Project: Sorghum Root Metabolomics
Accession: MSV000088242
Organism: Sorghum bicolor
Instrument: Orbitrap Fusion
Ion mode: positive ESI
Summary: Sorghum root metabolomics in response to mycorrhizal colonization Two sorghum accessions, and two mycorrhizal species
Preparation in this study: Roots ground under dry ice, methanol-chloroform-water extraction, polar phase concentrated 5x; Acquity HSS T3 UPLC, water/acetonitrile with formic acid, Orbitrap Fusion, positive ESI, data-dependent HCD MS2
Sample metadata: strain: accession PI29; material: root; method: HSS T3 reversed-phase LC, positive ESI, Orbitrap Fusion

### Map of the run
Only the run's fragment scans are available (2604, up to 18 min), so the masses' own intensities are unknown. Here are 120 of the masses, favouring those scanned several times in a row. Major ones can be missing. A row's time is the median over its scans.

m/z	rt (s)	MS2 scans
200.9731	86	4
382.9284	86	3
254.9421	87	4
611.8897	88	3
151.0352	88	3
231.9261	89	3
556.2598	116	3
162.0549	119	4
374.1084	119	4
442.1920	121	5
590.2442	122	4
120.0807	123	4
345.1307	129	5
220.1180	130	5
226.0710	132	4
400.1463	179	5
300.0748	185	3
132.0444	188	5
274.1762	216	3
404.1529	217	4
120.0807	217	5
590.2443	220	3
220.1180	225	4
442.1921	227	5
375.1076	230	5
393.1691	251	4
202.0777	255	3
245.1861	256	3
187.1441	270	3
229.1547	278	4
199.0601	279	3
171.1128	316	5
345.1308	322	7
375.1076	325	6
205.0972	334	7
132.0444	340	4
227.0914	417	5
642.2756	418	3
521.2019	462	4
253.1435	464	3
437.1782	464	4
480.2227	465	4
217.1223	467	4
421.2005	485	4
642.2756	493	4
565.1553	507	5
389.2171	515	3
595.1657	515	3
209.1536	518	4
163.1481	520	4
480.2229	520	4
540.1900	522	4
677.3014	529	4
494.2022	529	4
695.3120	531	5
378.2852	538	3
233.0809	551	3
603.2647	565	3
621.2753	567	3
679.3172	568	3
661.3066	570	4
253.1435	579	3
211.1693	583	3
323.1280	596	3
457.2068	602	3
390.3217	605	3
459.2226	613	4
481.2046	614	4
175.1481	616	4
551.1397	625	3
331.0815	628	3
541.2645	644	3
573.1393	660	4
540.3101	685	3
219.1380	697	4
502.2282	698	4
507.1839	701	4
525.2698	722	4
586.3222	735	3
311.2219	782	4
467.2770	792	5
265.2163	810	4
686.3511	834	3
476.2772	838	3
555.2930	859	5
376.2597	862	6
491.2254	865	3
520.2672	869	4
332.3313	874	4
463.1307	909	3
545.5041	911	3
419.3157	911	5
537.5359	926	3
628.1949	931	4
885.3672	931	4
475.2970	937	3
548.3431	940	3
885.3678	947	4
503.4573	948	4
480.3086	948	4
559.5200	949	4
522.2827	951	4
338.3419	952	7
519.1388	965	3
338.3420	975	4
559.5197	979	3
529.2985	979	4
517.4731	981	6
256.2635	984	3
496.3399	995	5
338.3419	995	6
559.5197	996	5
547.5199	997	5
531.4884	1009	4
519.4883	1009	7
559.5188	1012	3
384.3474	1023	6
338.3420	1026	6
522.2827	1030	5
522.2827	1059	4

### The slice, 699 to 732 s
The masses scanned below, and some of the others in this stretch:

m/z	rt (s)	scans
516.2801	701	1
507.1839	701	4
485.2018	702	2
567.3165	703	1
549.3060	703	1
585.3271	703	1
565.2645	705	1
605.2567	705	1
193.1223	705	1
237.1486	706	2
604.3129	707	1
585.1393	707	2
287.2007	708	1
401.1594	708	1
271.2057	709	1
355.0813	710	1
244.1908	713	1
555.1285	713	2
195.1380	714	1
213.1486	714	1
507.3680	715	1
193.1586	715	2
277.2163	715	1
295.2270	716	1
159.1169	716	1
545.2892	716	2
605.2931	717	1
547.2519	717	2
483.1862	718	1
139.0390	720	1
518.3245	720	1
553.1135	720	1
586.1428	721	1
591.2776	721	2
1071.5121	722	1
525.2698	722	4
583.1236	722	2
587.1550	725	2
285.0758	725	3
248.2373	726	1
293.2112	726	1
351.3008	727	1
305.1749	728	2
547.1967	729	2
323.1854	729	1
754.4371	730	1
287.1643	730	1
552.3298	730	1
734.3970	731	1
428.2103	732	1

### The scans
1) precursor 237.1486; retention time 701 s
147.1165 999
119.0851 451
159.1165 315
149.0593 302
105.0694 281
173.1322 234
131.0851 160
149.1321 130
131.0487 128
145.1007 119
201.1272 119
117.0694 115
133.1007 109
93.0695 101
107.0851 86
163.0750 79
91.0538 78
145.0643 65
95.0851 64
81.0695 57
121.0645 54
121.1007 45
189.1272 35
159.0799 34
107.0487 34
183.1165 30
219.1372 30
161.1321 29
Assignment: Composition C14H21O3+; not identified further.
Assigned peaks: 81.0695 = C6H9+; 91.0538 = C7H7+; 93.0695 = C7H9+; 95.0851 = C7H11+; 105.0694 = C8H9+; 107.0851 = C8H11+; 117.0694 = C9H9+; 119.0851 = C9H11+; 121.0645 = C8H9O+; 121.1007 = C9H13+; 131.0851 = C10H11+; 133.1007 = C10H13+; 145.1007 = C11H13+; 147.1165 = C11H15+; 149.0593 = C9H9O2+; 149.1321 = C11H17+; 159.1165 = C12H15+; 163.0750 = C10H11O2+; 173.1322 = C13H17+; 201.1272 = C14H17O+

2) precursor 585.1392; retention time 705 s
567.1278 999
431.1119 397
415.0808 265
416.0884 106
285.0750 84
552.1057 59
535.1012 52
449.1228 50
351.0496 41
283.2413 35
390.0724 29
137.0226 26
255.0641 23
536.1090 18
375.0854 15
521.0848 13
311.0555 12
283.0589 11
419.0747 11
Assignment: Ion C32H25O11+, likely [M+H]+ of C32H24O11; structure open.
Assigned peaks: 285.0750 = C16H13O5+; 351.0496 = C19H11O7+; 415.0808 = C24H15O7+; 416.0884 = C24H16O7+•; 431.1119 = C25H19O7+; 449.1228 = C25H21O8+; 535.1012 = C31H19O9+; 567.1278 = C32H23O10+

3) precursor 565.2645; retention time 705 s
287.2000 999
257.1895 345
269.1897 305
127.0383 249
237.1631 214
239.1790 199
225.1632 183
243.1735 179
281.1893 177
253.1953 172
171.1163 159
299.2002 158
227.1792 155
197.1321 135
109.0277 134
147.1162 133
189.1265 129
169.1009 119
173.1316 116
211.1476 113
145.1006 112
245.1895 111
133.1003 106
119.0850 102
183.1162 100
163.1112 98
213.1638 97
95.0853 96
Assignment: Tentative composition C29H41O11+.
Assigned peaks: 95.0853 = C7H11+; 109.0277 = C6H5O2+; 119.0850 = C9H11+; 127.0383 = C6H7O3+; 133.1003 = C10H13+; 145.1006 = C11H13+; 147.1162 = C11H15+; 163.1112 = C11H15O+; 169.1009 = C13H13+; 171.1163 = C13H15+; 173.1316 = C13H17+; 183.1162 = C14H15+; 189.1265 = C13H17O+; 197.1321 = C15H17+; 211.1476 = C16H19+; 213.1638 = C16H21+; 225.1632 = C17H21+; 227.1792 = C17H23+; 237.1631 = C18H21+; 239.1790 = C18H23+; 243.1735 = C17H23O+; 245.1895 = C17H25O+; 257.1895 = C18H25O+; 269.1897 = C19H25O+; 281.1893 = C20H25O+; 287.2000 = C19H27O2+; 299.2002 = C20H27O2+

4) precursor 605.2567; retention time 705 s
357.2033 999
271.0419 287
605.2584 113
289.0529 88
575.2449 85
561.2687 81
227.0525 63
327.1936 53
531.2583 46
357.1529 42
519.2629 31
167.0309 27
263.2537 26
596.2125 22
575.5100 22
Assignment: Ion C29H42NaO12+, likely [M+Na]+ of C29H42O12; structure open. Class: Prenol lipids.
Assigned peaks: 227.0525 = C8H12NaO6+; 271.0419 = C9H12NaO8+; 289.0529 = C9H14NaO9+; 327.1936 = C21H27O3+; 357.1529 = C17H25O8+; 357.2033 = C20H30NaO4+; 531.2583 = C29H39O9+; 575.2449 = C28H40NaO11+; 605.2584 = precursor

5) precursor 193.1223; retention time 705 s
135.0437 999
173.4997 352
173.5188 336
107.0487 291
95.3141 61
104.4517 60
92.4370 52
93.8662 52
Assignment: Ion C12H17O2+, likely [M+H]+ of C12H16O2; structure open.
Ranked candidates for C12H16O2 [M+H]+: 0.34 Benzyl isovalerate, CC(C)CC(=O)OCc1ccccc1; 0.66 something else
Assigned peaks: 107.0487 = C7H7O+; 135.0437 = C8H7O2+

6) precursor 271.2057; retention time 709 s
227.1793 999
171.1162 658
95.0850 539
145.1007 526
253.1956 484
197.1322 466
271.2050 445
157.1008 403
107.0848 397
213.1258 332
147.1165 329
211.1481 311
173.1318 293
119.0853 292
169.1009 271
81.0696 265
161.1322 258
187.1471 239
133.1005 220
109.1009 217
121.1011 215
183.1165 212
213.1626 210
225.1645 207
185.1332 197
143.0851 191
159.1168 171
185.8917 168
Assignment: Composition C19H27O+; not identified further.
Assigned peaks: 81.0696 = C6H9+; 95.0850 = C7H11+; 107.0848 = C8H11+; 109.1009 = C8H13+; 119.0853 = C9H11+; 121.1011 = C9H13+; 133.1005 = C10H13+; 143.0851 = C11H11+; 145.1007 = C11H13+; 147.1165 = C11H15+; 157.1008 = C12H13+; 159.1168 = C12H15+; 161.1322 = C12H17+; 169.1009 = C13H13+; 171.1162 = C13H15+; 173.1318 = C13H17+; 183.1165 = C14H15+; 187.1471 = C14H19+; 197.1322 = C15H17+; 211.1481 = C16H19+; 213.1258 = C15H17O+; 213.1626 = C16H21+; 227.1793 = C17H23+; 271.2050 = precursor

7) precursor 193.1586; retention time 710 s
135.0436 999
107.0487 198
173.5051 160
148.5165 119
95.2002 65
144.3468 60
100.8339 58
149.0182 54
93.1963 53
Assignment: Tentative composition C13H21O+. Much of the strong signal is not assigned to this ion.

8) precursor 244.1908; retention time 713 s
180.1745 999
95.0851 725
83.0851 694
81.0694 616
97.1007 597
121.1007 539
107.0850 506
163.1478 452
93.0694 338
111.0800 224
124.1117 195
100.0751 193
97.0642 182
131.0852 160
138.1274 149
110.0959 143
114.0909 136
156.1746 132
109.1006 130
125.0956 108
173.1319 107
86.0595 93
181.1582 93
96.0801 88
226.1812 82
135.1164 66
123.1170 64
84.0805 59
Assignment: Composition C13H26NO3+; not identified further. Class: Fatty Acyls.
Assigned peaks: 81.0694 = C6H9+; 83.0851 = C6H11+; 84.0805 = C5H10N+; 86.0595 = C4H8NO+; 93.0694 = C7H9+; 95.0851 = C7H11+; 96.0801 = C6H10N+; 97.0642 = C6H9O+; 97.1007 = C7H13+; 100.0751 = C5H10NO+; 107.0850 = C8H11+; 109.1006 = C8H13+; 110.0959 = C7H12N+; 111.0800 = C7H11O+; 114.0909 = C6H12NO+; 121.1007 = C9H13+; 123.1170 = C9H15+; 124.1117 = C8H14N+; 125.0956 = C8H13O+; 131.0852 = C10H11+; 135.1164 = C10H15+; 138.1274 = C9H16N+; 156.1746 = C10H22N+; 163.1478 = C12H19+; 173.1319 = C13H17+; 180.1745 = C12H22N+; 181.1582 = C12H21O+

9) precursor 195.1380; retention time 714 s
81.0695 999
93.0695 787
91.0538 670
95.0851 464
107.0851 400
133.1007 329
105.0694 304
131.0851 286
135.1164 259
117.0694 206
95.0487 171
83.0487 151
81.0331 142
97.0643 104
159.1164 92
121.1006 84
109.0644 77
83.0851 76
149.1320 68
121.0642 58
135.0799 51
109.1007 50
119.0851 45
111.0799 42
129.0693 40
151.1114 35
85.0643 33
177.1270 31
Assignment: Composition C12H19O2+; not identified further.
Assigned peaks: 81.0331 = C5H5O+; 81.0695 = C6H9+; 83.0487 = C5H7O+; 83.0851 = C6H11+; 91.0538 = C7H7+; 93.0695 = C7H9+; 95.0487 = C6H7O+; 95.0851 = C7H11+; 97.0643 = C6H9O+; 105.0694 = C8H9+; 107.0851 = C8H11+; 109.0644 = C7H9O+; 109.1007 = C8H13+; 111.0799 = C7H11O+; 117.0694 = C9H9+; 119.0851 = C9H11+; 121.0642 = C8H9O+; 121.1006 = C9H13+; 131.0851 = C10H11+; 133.1007 = C10H13+; 135.0799 = C9H11O+; 135.1164 = C10H15+; 149.1320 = C11H17+; 159.1164 = C12H15+

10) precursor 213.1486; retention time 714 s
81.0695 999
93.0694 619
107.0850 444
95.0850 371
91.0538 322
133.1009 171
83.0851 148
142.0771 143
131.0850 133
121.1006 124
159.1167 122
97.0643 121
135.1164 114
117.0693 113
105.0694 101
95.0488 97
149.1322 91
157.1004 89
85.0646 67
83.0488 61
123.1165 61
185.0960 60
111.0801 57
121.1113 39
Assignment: Composition C12H21O3+; not identified further.
Assigned peaks: 81.0695 = C6H9+; 83.0488 = C5H7O+; 83.0851 = C6H11+; 85.0646 = C5H9O+; 91.0538 = C7H7+; 93.0694 = C7H9+; 95.0488 = C6H7O+; 95.0850 = C7H11+; 97.0643 = C6H9O+; 105.0694 = C8H9+; 107.0850 = C8H11+; 111.0801 = C7H11O+; 117.0693 = C9H9+; 121.1006 = C9H13+; 123.1165 = C9H15+; 131.0850 = C10H11+; 133.1009 = C10H13+; 135.1164 = C10H15+; 149.1322 = C11H17+; 159.1167 = C12H15+

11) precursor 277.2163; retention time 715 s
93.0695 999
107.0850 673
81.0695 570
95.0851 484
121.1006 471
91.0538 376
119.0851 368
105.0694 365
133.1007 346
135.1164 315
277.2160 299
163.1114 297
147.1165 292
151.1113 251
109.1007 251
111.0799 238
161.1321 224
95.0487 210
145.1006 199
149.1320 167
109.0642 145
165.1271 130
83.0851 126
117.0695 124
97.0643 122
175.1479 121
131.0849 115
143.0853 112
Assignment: Composition C18H29O2+; not identified further.
Assigned peaks: 81.0695 = C6H9+; 83.0851 = C6H11+; 91.0538 = C7H7+; 93.0695 = C7H9+; 95.0487 = C6H7O+; 95.0851 = C7H11+; 97.0643 = C6H9O+; 105.0694 = C8H9+; 107.0850 = C8H11+; 109.0642 = C7H9O+; 109.1007 = C8H13+; 111.0799 = C7H11O+; 117.0695 = C9H9+; 119.0851 = C9H11+; 121.1006 = C9H13+; 131.0849 = C10H11+; 133.1007 = C10H13+; 135.1164 = C10H15+; 143.0853 = C11H11+; 145.1006 = C11H13+; 147.1165 = C11H15+; 149.1320 = C11H17+; 151.1113 = C10H15O+; 161.1321 = C12H17+; 163.1114 = C11H15O+; 165.1271 = C11H17O+; 175.1479 = C13H19+; 277.2160 = precursor

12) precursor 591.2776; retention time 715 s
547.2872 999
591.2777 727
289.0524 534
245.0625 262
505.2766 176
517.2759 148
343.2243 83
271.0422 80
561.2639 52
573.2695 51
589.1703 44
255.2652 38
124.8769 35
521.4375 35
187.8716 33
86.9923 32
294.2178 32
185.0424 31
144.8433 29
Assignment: Ion C29H44NaO11+, likely [M+Na]+ of C29H44O11; structure open.
Assigned peaks: 245.0625 = C8H14NaO7+; 271.0422 = C9H12NaO8+; 289.0524 = C9H14NaO9+; 517.2759 = C27H42NaO8+; 547.2872 = C28H44NaO9+; 561.2639 = C28H42NaO10+; 591.2777 = precursor

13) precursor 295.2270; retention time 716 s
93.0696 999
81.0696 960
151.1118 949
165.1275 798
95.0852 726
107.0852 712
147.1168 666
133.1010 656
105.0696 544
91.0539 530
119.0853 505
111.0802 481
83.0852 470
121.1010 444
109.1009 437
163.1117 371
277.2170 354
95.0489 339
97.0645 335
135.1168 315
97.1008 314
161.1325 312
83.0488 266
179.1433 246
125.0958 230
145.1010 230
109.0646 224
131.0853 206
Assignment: Composition C18H31O3+; not identified further.
Assigned peaks: 81.0696 = C6H9+; 83.0488 = C5H7O+; 83.0852 = C6H11+; 91.0539 = C7H7+; 93.0696 = C7H9+; 95.0489 = C6H7O+; 95.0852 = C7H11+; 97.0645 = C6H9O+; 97.1008 = C7H13+; 105.0696 = C8H9+; 107.0852 = C8H11+; 109.0646 = C7H9O+; 109.1009 = C8H13+; 111.0802 = C7H11O+; 119.0853 = C9H11+; 121.1010 = C9H13+; 125.0958 = C8H13O+; 131.0853 = C10H11+; 133.1010 = C10H13+; 135.1168 = C10H15+; 145.1010 = C11H13+; 147.1168 = C11H15+; 151.1118 = C10H15O+; 161.1325 = C12H17+; 163.1117 = C11H15O+; 165.1275 = C11H17O+; 179.1433 = C12H19O+

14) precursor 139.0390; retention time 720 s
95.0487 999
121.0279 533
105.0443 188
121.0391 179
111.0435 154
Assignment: Ion C7H7O3+, likely [M+H]+ of C7H6O3; structure open. Class: Benzene and substituted derivatives.
Ranked candidates for C7H6O3 [M+H]+: 0.20 4-Hydroxybenzoic acid, O=C(O)c1ccc(O)cc1; 0.12 3-hydroxybenzoic acid, O=C(O)c1cccc(O)c1; 0.03 Salicylic acid, O=C(O)c1ccccc1O; 0.65 something else
Assigned peaks: 95.0487 = C6H7O+; 111.0435 = C6H7O2+; 121.0279 = C7H5O2+

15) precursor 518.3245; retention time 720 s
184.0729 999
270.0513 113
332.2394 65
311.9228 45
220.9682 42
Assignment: A weak lead: LPC 18:3, C26H48NO7P, [M+H]+.
Assigned peaks: 184.0729 = C5H15NO4P+; 270.0513 = C11H13NO5P+

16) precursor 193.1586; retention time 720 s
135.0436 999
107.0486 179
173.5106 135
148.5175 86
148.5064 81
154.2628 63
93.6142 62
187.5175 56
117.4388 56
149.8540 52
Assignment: Tentative composition C13H21O+. Much of the strong signal is not assigned to this ion.

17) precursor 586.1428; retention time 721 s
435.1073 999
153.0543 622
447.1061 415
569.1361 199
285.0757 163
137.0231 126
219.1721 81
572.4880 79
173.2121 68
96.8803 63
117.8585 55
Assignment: Tentative composition C32H25O11+. The selected precursor is its M+1 isotope peak.

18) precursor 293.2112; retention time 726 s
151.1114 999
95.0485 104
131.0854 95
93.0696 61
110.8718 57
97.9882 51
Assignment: Composition C18H29O3+; not identified further.
Ranked candidates for C18H28O3 [M+H]+: 0.07 FA 18:4+1O, CCC=CCC1C(=O)C=CC1CCCCCCCC(=O)O; 0.04 12,13(S)-EOTrE, CCC=CCC1OC1=CC=CCCCCCCCC(=O)O; 0.89 something else
Assigned peaks: 93.0696 = C7H9+; 95.0485 = C6H7O+; 131.0854 = C10H11+; 151.1114 = C10H15O+

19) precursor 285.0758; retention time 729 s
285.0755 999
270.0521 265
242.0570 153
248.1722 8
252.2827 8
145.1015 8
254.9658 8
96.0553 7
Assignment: Composition C16H13O5+; not identified further.
Assigned peaks: 242.0570 = C14H10O4+•; 270.0521 = C15H10O5+•; 285.0755 = precursor

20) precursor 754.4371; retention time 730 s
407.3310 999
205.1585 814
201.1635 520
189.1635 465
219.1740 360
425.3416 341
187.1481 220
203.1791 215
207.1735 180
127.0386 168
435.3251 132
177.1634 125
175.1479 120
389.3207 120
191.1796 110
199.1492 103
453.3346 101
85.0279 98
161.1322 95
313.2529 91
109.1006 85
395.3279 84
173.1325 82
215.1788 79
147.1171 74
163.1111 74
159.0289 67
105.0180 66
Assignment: Ion C39H64NO13+, likely [M+NH4]+ of C39H60O13; structure open. Class: Prenol lipids.
Assigned peaks: 85.0279 = C4H5O2+; 105.0180 = C3H5O4+; 109.1006 = C8H13+; 127.0386 = C6H7O3+; 147.1171 = C11H15+; 159.0289 = C6H7O5+; 161.1322 = C12H17+; 163.1111 = C11H15O+; 173.1325 = C13H17+; 175.1479 = C13H19+; 177.1634 = C13H21+; 187.1481 = C14H19+; 189.1635 = C14H21+; 191.1796 = C14H23+; 201.1635 = C15H21+; 203.1791 = C15H23+; 205.1585 = C14H21O+; 207.1735 = C14H23O+; 215.1788 = C16H23+; 219.1740 = C15H23O+; 435.3251 = C30H43O2+; 453.3346 = C30H45O3+

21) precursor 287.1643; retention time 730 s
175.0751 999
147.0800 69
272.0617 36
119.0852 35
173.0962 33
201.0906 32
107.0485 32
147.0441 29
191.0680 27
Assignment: Composition C18H23O3+; not identified further.
Assigned peaks: 147.0800 = C10H11O+; 175.0751 = C11H11O2+

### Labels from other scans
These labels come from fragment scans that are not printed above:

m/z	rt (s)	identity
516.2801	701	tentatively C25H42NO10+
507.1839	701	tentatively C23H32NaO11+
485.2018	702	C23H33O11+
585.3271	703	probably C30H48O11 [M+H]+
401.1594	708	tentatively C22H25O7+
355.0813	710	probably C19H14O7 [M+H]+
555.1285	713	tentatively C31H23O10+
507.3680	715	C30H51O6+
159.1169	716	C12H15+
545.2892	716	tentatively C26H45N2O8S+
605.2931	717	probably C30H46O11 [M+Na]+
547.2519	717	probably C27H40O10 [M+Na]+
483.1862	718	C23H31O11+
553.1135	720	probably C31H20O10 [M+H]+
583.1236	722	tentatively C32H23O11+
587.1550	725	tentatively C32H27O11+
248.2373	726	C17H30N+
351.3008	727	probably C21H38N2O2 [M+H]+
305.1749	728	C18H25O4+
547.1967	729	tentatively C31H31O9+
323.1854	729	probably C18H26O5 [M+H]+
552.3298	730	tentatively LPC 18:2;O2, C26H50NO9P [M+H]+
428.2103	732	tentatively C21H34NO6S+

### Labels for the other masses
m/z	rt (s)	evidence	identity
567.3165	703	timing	probably [M+H-H2O]+ of the molecule that gives 585.3271 (C30H48O11)
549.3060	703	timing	probably [M+H-2H2O]+ of the molecule that gives 585.3271 (C30H48O11)
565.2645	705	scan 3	tentatively C29H41O11+
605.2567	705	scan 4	probably C29H42O12 [M+Na]+
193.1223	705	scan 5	probably C12H16O2 [M+H]+
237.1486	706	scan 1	C14H21O3+
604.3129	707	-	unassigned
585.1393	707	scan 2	probably C32H24O11 [M+H]+
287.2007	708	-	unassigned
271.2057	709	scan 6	C19H27O+
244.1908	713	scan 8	C13H26NO3+
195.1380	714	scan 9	C12H19O2+
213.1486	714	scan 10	C12H21O3+
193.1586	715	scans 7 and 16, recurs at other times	tentatively C13H21O+ (the spectrum may be mixed) (perhaps background, or a peak's tail)
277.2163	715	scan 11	C18H29O2+
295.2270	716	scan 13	C18H31O3+
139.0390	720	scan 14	probably C7H6O3 [M+H]+
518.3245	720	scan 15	tentatively LPC 18:3, C26H48NO7P [M+H]+
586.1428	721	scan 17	perhaps an isotope peak of C32H25O11+
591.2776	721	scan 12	probably C29H44O11 [M+Na]+
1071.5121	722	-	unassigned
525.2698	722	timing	probably [M+H]+ of the molecule that gives 547.2519 (C27H40O10)
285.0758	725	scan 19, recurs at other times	C16H13O5+ (perhaps background, or a peak's tail)
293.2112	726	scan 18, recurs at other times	C18H29O3+ (perhaps background, or a peak's tail)
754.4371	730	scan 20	probably C39H60O13 [M+NH4]+
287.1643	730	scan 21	C18H23O3+
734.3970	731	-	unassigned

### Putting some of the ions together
- At 703 s, 3 masses probably come from one molecule, C30H48O11: 585.3271 [M+H]+, 567.3165 [M+H-H2O]+ and 549.3060 [M+H-2H2O]+.
- At 717 s, 2 masses probably come from one molecule, C27H40O10: 547.2519 [M+Na]+ and 525.2698 [M+H]+.